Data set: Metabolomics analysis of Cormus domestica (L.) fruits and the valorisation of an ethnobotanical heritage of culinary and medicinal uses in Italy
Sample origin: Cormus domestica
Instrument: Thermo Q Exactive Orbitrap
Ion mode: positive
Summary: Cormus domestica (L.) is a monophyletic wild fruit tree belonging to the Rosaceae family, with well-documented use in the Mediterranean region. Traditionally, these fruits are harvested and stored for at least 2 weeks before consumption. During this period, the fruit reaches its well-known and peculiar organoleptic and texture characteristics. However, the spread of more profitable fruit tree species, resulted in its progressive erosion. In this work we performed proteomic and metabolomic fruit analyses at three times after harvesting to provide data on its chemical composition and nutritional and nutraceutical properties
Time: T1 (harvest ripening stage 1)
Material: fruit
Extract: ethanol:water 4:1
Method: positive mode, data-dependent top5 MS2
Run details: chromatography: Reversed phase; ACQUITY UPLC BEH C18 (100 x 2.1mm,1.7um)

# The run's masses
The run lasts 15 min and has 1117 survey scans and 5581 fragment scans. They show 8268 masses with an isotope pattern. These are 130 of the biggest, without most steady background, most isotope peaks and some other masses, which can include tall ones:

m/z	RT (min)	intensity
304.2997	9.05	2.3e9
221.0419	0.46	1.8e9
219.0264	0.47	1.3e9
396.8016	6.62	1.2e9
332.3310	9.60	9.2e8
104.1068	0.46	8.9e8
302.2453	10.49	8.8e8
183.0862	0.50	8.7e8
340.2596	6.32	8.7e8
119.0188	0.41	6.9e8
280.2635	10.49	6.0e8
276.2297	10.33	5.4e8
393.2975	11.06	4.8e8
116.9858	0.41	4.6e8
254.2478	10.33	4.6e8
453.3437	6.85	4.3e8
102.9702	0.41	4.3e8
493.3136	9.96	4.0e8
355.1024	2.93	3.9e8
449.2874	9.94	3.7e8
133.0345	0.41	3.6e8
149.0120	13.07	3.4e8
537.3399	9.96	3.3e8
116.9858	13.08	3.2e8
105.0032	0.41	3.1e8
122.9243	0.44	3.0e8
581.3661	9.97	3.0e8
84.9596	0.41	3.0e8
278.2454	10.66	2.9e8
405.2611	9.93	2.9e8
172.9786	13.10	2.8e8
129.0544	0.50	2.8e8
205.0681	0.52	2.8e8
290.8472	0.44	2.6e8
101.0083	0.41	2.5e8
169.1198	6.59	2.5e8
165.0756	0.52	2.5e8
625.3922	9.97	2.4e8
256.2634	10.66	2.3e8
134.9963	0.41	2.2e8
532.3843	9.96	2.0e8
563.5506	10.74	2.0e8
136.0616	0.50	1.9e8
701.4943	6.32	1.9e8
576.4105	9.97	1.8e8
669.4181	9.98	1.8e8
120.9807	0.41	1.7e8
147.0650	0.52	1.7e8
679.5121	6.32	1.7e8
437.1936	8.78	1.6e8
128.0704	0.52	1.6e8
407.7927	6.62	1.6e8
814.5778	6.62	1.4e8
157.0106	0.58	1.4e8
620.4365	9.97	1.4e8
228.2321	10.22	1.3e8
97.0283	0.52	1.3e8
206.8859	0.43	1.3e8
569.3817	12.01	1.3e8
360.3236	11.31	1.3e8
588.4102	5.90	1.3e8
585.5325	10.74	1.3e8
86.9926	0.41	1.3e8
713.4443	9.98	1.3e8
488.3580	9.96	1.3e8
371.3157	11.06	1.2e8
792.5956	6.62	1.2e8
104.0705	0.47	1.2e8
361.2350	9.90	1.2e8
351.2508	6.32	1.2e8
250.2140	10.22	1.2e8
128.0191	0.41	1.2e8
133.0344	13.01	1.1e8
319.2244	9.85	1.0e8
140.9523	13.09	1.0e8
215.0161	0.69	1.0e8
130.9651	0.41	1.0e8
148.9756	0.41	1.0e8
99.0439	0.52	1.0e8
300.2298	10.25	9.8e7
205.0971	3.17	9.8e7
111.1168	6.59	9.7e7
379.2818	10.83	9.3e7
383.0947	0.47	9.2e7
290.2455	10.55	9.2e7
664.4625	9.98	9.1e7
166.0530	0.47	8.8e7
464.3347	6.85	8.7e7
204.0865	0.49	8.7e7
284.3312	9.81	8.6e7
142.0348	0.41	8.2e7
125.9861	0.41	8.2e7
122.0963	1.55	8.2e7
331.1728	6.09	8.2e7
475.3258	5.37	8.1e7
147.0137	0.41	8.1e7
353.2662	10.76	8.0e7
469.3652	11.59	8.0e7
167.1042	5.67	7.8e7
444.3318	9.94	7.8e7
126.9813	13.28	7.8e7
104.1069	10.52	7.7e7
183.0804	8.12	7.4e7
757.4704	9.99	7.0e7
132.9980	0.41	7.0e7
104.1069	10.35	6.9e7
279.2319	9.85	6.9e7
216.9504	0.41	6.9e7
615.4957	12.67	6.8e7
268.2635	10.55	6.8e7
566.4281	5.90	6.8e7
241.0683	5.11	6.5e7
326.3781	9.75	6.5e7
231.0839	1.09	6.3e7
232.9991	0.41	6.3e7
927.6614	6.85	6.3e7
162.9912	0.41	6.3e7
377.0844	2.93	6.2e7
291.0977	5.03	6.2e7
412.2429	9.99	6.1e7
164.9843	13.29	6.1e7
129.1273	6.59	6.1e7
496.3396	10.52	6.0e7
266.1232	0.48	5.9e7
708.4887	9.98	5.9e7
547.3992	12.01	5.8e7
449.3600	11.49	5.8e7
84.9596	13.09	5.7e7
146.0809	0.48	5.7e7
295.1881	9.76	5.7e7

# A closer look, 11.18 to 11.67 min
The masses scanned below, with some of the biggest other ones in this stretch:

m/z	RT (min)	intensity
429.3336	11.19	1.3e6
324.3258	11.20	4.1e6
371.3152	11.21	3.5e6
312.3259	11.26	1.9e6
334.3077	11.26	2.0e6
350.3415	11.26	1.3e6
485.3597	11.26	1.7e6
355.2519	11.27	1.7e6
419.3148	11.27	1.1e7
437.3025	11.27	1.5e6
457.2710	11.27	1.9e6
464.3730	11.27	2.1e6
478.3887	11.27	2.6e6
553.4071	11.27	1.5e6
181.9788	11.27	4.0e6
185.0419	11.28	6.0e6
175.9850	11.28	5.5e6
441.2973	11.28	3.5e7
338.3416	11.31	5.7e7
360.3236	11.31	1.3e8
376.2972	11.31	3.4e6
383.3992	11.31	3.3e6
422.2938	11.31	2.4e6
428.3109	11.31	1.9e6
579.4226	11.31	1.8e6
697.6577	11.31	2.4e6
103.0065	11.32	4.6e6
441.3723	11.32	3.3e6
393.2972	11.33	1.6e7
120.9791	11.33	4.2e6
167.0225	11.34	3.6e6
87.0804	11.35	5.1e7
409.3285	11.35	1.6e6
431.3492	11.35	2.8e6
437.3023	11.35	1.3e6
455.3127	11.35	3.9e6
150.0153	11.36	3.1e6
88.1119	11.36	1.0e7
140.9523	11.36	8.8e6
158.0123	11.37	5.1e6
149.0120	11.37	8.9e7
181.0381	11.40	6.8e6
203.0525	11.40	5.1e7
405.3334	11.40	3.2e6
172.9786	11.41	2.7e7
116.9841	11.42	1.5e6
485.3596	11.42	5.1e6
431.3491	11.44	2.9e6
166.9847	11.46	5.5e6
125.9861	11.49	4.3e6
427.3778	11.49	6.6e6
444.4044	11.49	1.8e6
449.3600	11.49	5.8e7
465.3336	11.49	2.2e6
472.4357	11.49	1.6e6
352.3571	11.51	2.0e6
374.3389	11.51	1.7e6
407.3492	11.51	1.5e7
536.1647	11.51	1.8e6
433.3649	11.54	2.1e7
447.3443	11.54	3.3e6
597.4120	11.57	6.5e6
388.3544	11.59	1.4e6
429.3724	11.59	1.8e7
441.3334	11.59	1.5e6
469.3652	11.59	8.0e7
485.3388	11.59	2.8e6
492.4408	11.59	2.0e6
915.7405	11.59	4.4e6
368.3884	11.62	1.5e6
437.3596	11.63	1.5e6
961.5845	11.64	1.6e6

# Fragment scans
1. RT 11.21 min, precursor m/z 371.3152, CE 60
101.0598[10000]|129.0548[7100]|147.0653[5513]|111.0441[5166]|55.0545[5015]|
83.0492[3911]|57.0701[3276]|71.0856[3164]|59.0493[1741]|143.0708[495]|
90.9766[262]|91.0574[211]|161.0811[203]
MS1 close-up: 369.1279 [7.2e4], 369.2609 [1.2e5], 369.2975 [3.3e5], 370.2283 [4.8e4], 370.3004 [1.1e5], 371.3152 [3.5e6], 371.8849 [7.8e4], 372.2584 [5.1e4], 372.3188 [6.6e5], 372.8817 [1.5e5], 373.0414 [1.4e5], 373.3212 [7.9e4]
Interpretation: Level 2: Di(2-ethylhexyl) adipate | C22H42O4 | [M+H]+ | O(CC(CC)CCCC)C(=O)CCCCC(=O)OCC(CC)CCCC.
Assigned peaks:
- m/z 55.0545 C4H7+
- m/z 57.0701 C4H9+
- m/z 71.0856 C5H11+
- m/z 83.0492 C5H7O+
- m/z 101.0598 C5H9O2+
- m/z 111.0441 C6H7O2+
- m/z 129.0548 C6H9O3+
- m/z 147.0653 C6H11O4+

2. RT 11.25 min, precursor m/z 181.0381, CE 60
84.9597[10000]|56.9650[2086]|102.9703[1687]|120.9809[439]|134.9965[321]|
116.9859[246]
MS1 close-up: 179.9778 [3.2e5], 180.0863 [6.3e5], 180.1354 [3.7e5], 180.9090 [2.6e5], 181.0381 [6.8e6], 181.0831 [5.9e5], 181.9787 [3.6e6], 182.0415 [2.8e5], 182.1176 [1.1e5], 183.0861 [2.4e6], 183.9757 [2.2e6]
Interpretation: Reads as inorganic or metal-containing ion. (p = 0.80)

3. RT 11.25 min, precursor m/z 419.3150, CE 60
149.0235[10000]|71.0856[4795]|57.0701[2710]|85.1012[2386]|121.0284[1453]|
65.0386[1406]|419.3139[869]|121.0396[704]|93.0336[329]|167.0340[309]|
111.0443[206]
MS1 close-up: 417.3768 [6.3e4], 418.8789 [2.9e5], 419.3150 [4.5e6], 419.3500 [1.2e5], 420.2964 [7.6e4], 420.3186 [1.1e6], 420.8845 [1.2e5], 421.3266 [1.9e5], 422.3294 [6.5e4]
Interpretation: Level 2: Diisononyl phthalate | C26H42O4 | [M+H]+ | CC(C)CCCCCCOC(=O)c1ccccc1C(=O)OCCCCCCC(C)C Alternative with the same formula: Maxacalcitol (C=C1C(=CC=C2CCCC3(C)C2CCC3C(C)OCCC(C)(C)O)CC(O)CC1O).
Assigned peaks:
- m/z 57.0701 C4H9+
- m/z 71.0856 C5H11+
- m/z 85.1012 C6H13+
- m/z 121.0284 C7H5O2+
- m/z 149.0235 C8H5O3+
- m/z 419.3139 precursor

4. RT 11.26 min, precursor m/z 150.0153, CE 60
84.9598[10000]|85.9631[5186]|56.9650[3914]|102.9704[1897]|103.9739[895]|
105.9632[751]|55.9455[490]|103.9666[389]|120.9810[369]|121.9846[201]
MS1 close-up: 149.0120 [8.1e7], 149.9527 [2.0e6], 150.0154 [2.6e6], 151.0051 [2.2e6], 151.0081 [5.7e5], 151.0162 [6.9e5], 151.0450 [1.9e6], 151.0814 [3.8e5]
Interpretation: Reads as inorganic or metal-containing ion. (p = 0.80) The spectrum may be mixed.

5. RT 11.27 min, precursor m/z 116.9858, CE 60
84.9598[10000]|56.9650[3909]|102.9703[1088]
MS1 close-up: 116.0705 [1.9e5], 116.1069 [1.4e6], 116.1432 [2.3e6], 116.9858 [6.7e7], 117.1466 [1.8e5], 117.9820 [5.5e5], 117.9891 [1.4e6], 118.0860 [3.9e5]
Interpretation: Reads as inorganic or metal-containing ion. (p = 0.80)

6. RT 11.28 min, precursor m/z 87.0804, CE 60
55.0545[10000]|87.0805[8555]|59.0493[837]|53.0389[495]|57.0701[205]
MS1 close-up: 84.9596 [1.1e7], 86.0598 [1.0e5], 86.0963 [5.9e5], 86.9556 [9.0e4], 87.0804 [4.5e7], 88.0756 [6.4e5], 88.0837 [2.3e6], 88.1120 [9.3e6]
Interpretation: Composition C5H11O+; not identified further. (p = 1.00).
Assigned peaks:
- m/z 53.0389 C4H5+
- m/z 55.0545 C4H7+
- m/z 59.0493 C3H7O+
- m/z 87.0805 precursor

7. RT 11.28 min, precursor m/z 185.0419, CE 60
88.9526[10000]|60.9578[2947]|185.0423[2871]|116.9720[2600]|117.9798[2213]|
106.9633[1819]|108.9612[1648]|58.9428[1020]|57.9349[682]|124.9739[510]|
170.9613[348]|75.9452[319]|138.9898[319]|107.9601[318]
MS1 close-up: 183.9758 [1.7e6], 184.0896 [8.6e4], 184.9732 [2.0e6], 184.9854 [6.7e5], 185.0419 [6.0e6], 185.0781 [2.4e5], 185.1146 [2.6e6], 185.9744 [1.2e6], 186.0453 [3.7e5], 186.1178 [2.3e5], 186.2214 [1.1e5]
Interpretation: Reads as inorganic or metal-containing ion. (p = 0.80) The spectrum may be mixed.

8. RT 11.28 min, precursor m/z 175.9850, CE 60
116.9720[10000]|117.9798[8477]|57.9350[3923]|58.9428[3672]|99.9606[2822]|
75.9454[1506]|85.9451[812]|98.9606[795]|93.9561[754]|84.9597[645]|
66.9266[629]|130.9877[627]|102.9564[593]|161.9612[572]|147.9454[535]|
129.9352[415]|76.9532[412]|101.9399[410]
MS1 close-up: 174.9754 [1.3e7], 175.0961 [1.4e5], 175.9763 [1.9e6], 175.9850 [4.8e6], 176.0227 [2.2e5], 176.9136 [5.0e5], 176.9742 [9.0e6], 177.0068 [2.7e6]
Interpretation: Reads as inorganic or metal-containing ion. (p = 0.80)

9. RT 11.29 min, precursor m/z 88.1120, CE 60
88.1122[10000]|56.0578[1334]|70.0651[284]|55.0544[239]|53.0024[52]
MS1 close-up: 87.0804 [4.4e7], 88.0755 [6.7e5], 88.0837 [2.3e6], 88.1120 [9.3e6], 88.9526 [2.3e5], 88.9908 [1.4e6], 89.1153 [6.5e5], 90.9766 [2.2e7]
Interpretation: Best ion formula, uncertain: C5H14N+.

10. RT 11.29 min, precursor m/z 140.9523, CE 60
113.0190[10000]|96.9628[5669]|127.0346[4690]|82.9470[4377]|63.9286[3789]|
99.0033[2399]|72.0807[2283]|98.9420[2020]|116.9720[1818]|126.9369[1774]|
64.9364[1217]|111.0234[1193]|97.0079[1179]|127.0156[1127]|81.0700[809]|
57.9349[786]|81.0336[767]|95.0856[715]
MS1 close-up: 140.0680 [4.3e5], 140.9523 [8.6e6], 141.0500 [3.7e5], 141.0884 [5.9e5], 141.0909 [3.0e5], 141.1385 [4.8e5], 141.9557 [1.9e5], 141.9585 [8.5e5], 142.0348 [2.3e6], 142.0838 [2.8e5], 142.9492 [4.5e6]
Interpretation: Mass differences fit C2H2O to 98.9420, CO2 to 96.9628. No formula scored well. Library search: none.

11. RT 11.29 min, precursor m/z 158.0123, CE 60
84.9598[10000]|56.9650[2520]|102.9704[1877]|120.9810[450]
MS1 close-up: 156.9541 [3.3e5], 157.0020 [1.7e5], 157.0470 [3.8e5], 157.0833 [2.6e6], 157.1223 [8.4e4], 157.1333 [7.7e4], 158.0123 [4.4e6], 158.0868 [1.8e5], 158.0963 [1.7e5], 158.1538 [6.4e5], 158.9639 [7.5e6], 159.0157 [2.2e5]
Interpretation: Likely calcium adduct ion: CaC4H8NO3+. (p = 0.67)

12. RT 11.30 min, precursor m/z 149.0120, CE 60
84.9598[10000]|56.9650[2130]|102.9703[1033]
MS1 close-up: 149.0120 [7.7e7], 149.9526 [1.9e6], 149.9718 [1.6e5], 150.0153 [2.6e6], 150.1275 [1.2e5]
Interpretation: Likely calcium adduct ion: CaC3H9O4+. (p = 0.96)

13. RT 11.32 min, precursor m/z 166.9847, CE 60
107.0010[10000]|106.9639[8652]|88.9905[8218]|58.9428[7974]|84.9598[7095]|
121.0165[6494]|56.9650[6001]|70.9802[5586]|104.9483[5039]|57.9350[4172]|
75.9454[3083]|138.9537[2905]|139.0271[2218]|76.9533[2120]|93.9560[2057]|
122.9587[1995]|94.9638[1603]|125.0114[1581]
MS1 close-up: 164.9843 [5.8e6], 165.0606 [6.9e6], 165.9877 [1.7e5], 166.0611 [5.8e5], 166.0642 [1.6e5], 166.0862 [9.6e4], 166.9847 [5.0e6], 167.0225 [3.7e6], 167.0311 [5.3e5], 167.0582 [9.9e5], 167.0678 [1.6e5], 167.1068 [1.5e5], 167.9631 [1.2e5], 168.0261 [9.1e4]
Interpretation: Reads as inorganic or metal-containing ion. (p = 0.80) The spectrum may be mixed.

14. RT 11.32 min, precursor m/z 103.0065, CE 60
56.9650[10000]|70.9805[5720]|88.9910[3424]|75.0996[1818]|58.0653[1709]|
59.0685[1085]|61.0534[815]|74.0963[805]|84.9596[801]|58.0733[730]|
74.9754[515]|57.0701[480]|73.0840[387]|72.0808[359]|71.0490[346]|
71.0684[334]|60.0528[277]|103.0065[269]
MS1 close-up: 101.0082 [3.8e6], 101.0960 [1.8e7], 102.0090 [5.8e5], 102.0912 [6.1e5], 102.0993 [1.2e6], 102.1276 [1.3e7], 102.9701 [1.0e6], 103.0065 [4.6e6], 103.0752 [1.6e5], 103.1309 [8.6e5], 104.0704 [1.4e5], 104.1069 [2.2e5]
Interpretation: Likely calcium adduct ion: CaC2H7O2+. (p = 0.87)

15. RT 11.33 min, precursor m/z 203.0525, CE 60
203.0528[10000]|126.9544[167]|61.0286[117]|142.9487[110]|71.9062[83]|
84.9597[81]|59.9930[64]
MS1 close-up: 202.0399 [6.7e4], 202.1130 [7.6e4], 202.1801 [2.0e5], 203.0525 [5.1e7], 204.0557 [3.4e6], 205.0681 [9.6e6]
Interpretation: Best ion formula, uncertain: C6H12NaO6+. A better scan would help confirm this.

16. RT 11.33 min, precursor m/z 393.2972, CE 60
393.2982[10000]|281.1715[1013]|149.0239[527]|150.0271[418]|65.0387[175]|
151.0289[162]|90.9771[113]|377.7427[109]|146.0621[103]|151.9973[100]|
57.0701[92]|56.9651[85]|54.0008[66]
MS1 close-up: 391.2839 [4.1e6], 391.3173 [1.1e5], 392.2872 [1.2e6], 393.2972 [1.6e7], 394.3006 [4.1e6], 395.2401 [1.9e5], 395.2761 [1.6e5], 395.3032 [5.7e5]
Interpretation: Likely Di(2-ethylhexyl) adipate, CCCCC(CC)COC(=O)CCCCC(=O)OCC(CC)CCCC (C22H42O4, [M+Na]+).

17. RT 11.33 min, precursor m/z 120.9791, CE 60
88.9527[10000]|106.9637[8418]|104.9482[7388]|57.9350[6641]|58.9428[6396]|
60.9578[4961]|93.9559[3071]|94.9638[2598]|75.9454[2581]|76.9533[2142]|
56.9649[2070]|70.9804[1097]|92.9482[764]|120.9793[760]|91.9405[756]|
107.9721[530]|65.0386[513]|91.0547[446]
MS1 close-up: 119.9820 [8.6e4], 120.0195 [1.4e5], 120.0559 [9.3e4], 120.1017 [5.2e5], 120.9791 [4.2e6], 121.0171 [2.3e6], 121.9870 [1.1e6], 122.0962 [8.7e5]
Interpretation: Reads as inorganic or metal-containing ion. (p = 0.80)

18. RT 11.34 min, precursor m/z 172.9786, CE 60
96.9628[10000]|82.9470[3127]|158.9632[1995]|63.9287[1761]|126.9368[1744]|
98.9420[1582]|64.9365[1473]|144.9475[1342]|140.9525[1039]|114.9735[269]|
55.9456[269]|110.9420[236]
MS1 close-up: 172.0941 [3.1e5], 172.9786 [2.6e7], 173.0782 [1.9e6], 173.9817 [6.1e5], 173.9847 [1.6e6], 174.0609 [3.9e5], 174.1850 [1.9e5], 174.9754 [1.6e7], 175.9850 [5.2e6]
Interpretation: Reads as inorganic or metal-containing ion. (p = 0.80)

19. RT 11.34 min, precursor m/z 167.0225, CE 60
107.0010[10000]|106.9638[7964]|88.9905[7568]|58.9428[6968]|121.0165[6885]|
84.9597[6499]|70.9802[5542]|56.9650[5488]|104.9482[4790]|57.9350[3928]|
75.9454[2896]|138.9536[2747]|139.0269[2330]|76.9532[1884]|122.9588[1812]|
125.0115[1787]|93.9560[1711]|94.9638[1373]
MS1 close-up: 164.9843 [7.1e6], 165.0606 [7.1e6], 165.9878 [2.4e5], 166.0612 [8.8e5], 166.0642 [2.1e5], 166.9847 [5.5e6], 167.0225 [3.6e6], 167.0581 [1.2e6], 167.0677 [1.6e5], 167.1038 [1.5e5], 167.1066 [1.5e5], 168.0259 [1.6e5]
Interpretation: Reads as inorganic or metal-containing ion. (p = 0.80) The spectrum may be mixed.

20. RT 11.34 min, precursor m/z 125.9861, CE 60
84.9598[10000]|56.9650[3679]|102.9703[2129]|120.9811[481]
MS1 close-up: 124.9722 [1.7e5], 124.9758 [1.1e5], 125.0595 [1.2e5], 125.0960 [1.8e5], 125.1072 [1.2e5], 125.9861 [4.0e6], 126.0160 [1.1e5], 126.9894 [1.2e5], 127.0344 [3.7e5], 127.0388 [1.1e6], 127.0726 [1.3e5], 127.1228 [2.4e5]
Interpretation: Likely calcium adduct ion: CaC3H4NO2+. (p = 0.65)

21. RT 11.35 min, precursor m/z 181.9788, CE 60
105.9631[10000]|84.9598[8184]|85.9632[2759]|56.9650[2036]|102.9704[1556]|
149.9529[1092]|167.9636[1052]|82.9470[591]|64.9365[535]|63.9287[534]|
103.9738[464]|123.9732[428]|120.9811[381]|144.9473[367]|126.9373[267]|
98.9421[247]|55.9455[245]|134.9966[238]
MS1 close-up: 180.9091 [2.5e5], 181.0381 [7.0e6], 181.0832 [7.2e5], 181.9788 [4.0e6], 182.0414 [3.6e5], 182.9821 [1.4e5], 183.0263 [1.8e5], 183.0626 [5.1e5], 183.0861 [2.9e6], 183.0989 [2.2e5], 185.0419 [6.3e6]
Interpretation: Reads as inorganic or metal-containing ion. (p = 0.80)

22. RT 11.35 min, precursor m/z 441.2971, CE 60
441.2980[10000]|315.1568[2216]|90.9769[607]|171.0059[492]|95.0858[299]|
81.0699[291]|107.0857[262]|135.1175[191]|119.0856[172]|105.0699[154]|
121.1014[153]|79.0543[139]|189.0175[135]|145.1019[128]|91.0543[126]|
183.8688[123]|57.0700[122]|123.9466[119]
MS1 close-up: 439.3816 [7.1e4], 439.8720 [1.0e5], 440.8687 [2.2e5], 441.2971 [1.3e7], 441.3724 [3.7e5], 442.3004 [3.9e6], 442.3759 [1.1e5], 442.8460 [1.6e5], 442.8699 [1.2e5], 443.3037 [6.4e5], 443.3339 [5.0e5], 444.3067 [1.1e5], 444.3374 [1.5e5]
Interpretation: Elutes with scan 3, and the two masses fit one molecule, C26H42O4, as [M+H]+ there and [M+Na]+ here. That would make the ion C26H42NaO4+.
Assigned peaks:
- m/z 57.0700 C4H9+
- m/z 79.0543 C6H7+
- m/z 81.0699 C6H9+
- m/z 91.0543 C7H7+
- m/z 95.0858 C7H11+
- m/z 105.0699 C8H9+
- m/z 107.0857 C8H11+
- m/z 119.0856 C9H11+
- m/z 121.1014 C9H13+
- m/z 135.1175 C10H15+
- m/z 145.1019 C11H13+
- m/z 315.1568 C17H24NaO4+
- m/z 441.2980 precursor
Candidates for C26H42O4 [M+Na]+, with the chance of each:
- 23% Diisononyl phthalate, CC(C)CCCCCCOC(=O)c1ccccc1C(=O)OCCCCCCC(C)C
- 77% other

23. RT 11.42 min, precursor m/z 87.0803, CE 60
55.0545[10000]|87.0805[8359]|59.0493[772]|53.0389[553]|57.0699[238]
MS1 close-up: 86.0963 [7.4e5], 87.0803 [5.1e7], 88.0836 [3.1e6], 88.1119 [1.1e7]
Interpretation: Composition C5H11O+; not identified further. (p = 1.00).
Assigned peaks:
- m/z 53.0389 C4H5+
- m/z 55.0545 C4H7+
- m/z 59.0493 C3H7O+
- m/z 87.0805 precursor

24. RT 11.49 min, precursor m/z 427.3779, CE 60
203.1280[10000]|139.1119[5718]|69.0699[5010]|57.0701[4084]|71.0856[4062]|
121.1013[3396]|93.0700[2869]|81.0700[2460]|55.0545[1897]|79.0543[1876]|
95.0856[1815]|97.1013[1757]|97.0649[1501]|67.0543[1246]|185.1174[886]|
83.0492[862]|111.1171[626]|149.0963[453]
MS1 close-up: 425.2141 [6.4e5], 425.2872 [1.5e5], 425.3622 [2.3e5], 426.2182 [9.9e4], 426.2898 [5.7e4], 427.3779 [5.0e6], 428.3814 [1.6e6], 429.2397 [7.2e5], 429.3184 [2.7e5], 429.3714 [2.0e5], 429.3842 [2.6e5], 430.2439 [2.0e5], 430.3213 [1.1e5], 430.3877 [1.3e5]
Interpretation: Ion C26H51O4+, likely [M+H]+ of C26H50O4; structure open. (p = 0.97). Class: Fatty Acyls.
Assigned peaks:
- m/z 55.0545 C4H7+
- m/z 57.0701 C4H9+
- m/z 67.0543 C5H7+
- m/z 69.0699 C5H9+
- m/z 71.0856 C5H11+
- m/z 79.0543 C6H7+
- m/z 81.0700 C6H9+
- m/z 83.0492 C5H7O+
- m/z 93.0700 C7H9+
- m/z 95.0856 C7H11+
- m/z 97.0649 C6H9O+
- m/z 97.1013 C7H13+
- m/z 111.1171 C8H15+
- m/z 121.1013 C9H13+
- m/z 139.1119 C9H15O+
- m/z 149.0963 C10H13O+
- m/z 185.1174 C10H17O3+
- m/z 203.1280 C10H19O4+
Candidates for C26H50O4 [M+H]+, with the chance of each:
- 11% bis (2ethylhexyl) sebacate, CCCCC(CC)COC(=O)CCCCCCCCC(=O)OCC(CC)CCCC
- 8% Dioctyl sebacate, CCCCCCCCOC(=O)CCCCCCCCC(=O)OCCCCCCCC
- 81% other

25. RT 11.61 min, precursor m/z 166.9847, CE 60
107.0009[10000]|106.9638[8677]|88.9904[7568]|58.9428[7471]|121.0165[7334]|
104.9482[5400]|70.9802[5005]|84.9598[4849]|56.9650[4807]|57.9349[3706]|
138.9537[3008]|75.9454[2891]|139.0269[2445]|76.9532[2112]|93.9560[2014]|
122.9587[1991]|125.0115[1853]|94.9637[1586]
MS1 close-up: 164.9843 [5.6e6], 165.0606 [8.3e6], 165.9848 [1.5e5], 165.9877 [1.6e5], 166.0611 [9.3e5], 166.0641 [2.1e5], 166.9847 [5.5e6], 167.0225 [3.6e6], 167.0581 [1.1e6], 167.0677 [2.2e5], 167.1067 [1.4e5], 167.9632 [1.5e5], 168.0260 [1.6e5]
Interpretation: Reads as inorganic or metal-containing ion. (p = 0.80) The spectrum may be mixed.

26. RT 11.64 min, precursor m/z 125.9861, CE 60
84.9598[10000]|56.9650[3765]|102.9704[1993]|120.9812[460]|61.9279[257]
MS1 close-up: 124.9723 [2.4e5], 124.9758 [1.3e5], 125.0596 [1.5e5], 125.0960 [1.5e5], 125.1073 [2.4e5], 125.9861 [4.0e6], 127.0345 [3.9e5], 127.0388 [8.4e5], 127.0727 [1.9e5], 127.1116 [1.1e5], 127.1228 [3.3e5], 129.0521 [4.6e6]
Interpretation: Likely calcium adduct ion: CaC3H4NO2+. (p = 0.65)

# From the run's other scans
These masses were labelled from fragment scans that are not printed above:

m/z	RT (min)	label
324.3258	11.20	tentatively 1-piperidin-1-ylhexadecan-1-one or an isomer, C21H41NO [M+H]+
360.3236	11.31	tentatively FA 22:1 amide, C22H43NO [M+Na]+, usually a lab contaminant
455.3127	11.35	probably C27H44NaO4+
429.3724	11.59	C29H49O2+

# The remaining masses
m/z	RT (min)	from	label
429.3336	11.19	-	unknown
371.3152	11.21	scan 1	putatively Di(2-ethylhexyl) adipate, C22H42O4 [M+H]+, usually a lab contaminant
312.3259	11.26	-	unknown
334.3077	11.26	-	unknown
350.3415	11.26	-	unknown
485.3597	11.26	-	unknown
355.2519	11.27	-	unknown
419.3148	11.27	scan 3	putatively Diisononyl phthalate or an isomer, C26H42O4 [M+H]+, usually a lab contaminant
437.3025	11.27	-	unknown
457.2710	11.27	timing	probably [M+K]+ of the molecule that gives 419.3148 (putatively Diisononyl phthalate or an isomer), usually a lab contaminant
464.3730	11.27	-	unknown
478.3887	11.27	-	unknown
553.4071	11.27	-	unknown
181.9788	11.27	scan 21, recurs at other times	probably an inorganic or metal-containing ion (perhaps background, or a peak's tail)
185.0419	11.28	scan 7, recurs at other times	probably an inorganic or metal-containing ion (perhaps background, or a peak's tail)
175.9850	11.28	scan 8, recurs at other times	probably an inorganic or metal-containing ion (perhaps background, or a peak's tail)
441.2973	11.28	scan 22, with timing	probably [M+Na]+ of the molecule that gives 419.3148 (putatively Diisononyl phthalate or an isomer), usually a lab contaminant
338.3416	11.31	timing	probably [M+H]+ of the molecule that gives 360.3236 (tentatively FA 22:1 amide), usually a lab contaminant
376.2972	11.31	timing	probably [M+K]+ of the molecule that gives 360.3236 (tentatively FA 22:1 amide), usually a lab contaminant
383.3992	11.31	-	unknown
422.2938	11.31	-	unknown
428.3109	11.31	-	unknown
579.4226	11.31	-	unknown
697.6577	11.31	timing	probably [2M+Na]+ of the molecule that gives 360.3236 (tentatively FA 22:1 amide), usually a lab contaminant
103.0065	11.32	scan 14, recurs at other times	probably a calcium adduct ion (perhaps background, or a peak's tail)
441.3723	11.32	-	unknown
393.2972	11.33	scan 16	likely Di(2-ethylhexyl) adipate, C22H42O4 [M+Na]+, usually a lab contaminant
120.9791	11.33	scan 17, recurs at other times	probably an inorganic or metal-containing ion (perhaps background, or a peak's tail)
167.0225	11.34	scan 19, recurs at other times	probably an inorganic or metal-containing ion (perhaps background, or a peak's tail)
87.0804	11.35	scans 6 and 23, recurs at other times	C5H11O+ (perhaps background, or a peak's tail)
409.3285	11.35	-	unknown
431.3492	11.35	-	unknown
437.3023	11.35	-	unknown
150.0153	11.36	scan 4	probably an inorganic or metal-containing ion
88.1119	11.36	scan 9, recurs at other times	tentatively C5H14N+ (perhaps background, or a peak's tail)
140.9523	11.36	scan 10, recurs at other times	unknown (perhaps background, or a peak's tail)
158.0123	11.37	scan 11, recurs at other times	probably a calcium adduct ion (perhaps background, or a peak's tail)
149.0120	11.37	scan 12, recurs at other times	probably a calcium adduct ion (perhaps background, or a peak's tail)
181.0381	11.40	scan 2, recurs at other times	probably an inorganic or metal-containing ion (perhaps background, or a peak's tail)
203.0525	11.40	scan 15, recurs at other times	tentatively C6H12NaO6+ (perhaps background, or a peak's tail)
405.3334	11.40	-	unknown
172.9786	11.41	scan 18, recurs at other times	probably an inorganic or metal-containing ion (perhaps background, or a peak's tail)
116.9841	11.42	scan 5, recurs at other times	probably an inorganic or metal-containing ion (perhaps background, or a peak's tail)
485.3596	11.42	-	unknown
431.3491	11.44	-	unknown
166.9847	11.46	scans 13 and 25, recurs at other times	probably an inorganic or metal-containing ion (perhaps background, or a peak's tail)
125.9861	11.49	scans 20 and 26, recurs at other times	probably a calcium adduct ion (perhaps background, or a peak's tail)
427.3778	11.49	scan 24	probably C26H50O4 [M+H]+
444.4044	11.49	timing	probably [M+NH4]+ of the molecule that gives 427.3778 (C26H50O4)
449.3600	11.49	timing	probably [M+Na]+ of the molecule that gives 427.3778 (C26H50O4)
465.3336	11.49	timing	probably [M+K]+ of the molecule that gives 427.3778 (C26H50O4)
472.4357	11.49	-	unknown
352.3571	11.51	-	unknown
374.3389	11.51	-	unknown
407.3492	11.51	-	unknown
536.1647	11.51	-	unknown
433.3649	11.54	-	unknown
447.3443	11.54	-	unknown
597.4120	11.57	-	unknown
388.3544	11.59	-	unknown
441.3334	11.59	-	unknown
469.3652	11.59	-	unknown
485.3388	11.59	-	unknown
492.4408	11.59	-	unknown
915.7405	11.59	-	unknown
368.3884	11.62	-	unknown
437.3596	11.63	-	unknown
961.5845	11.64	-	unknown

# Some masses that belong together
- At 11.27 min, 3 masses probably come from one molecule, putatively Diisononyl phthalate or an isomer (C26H42O4), usually a lab contaminant: 419.3148 [M+H]+, 441.2973 [M+Na]+ and 457.2710 [M+K]+.
- At 11.31 min, 4 masses probably come from one molecule, tentatively FA 22:1 amide (C22H43NO), usually a lab contaminant: 360.3236 [M+Na]+, 338.3416 [M+H]+, 376.2972 [M+K]+ and 697.6577 [2M+Na]+.
- At 11.49 min, 4 masses probably come from one molecule, C26H50O4: 427.3778 [M+H]+, 449.3600 [M+Na]+, 444.4044 [M+NH4]+ and 465.3336 [M+K]+.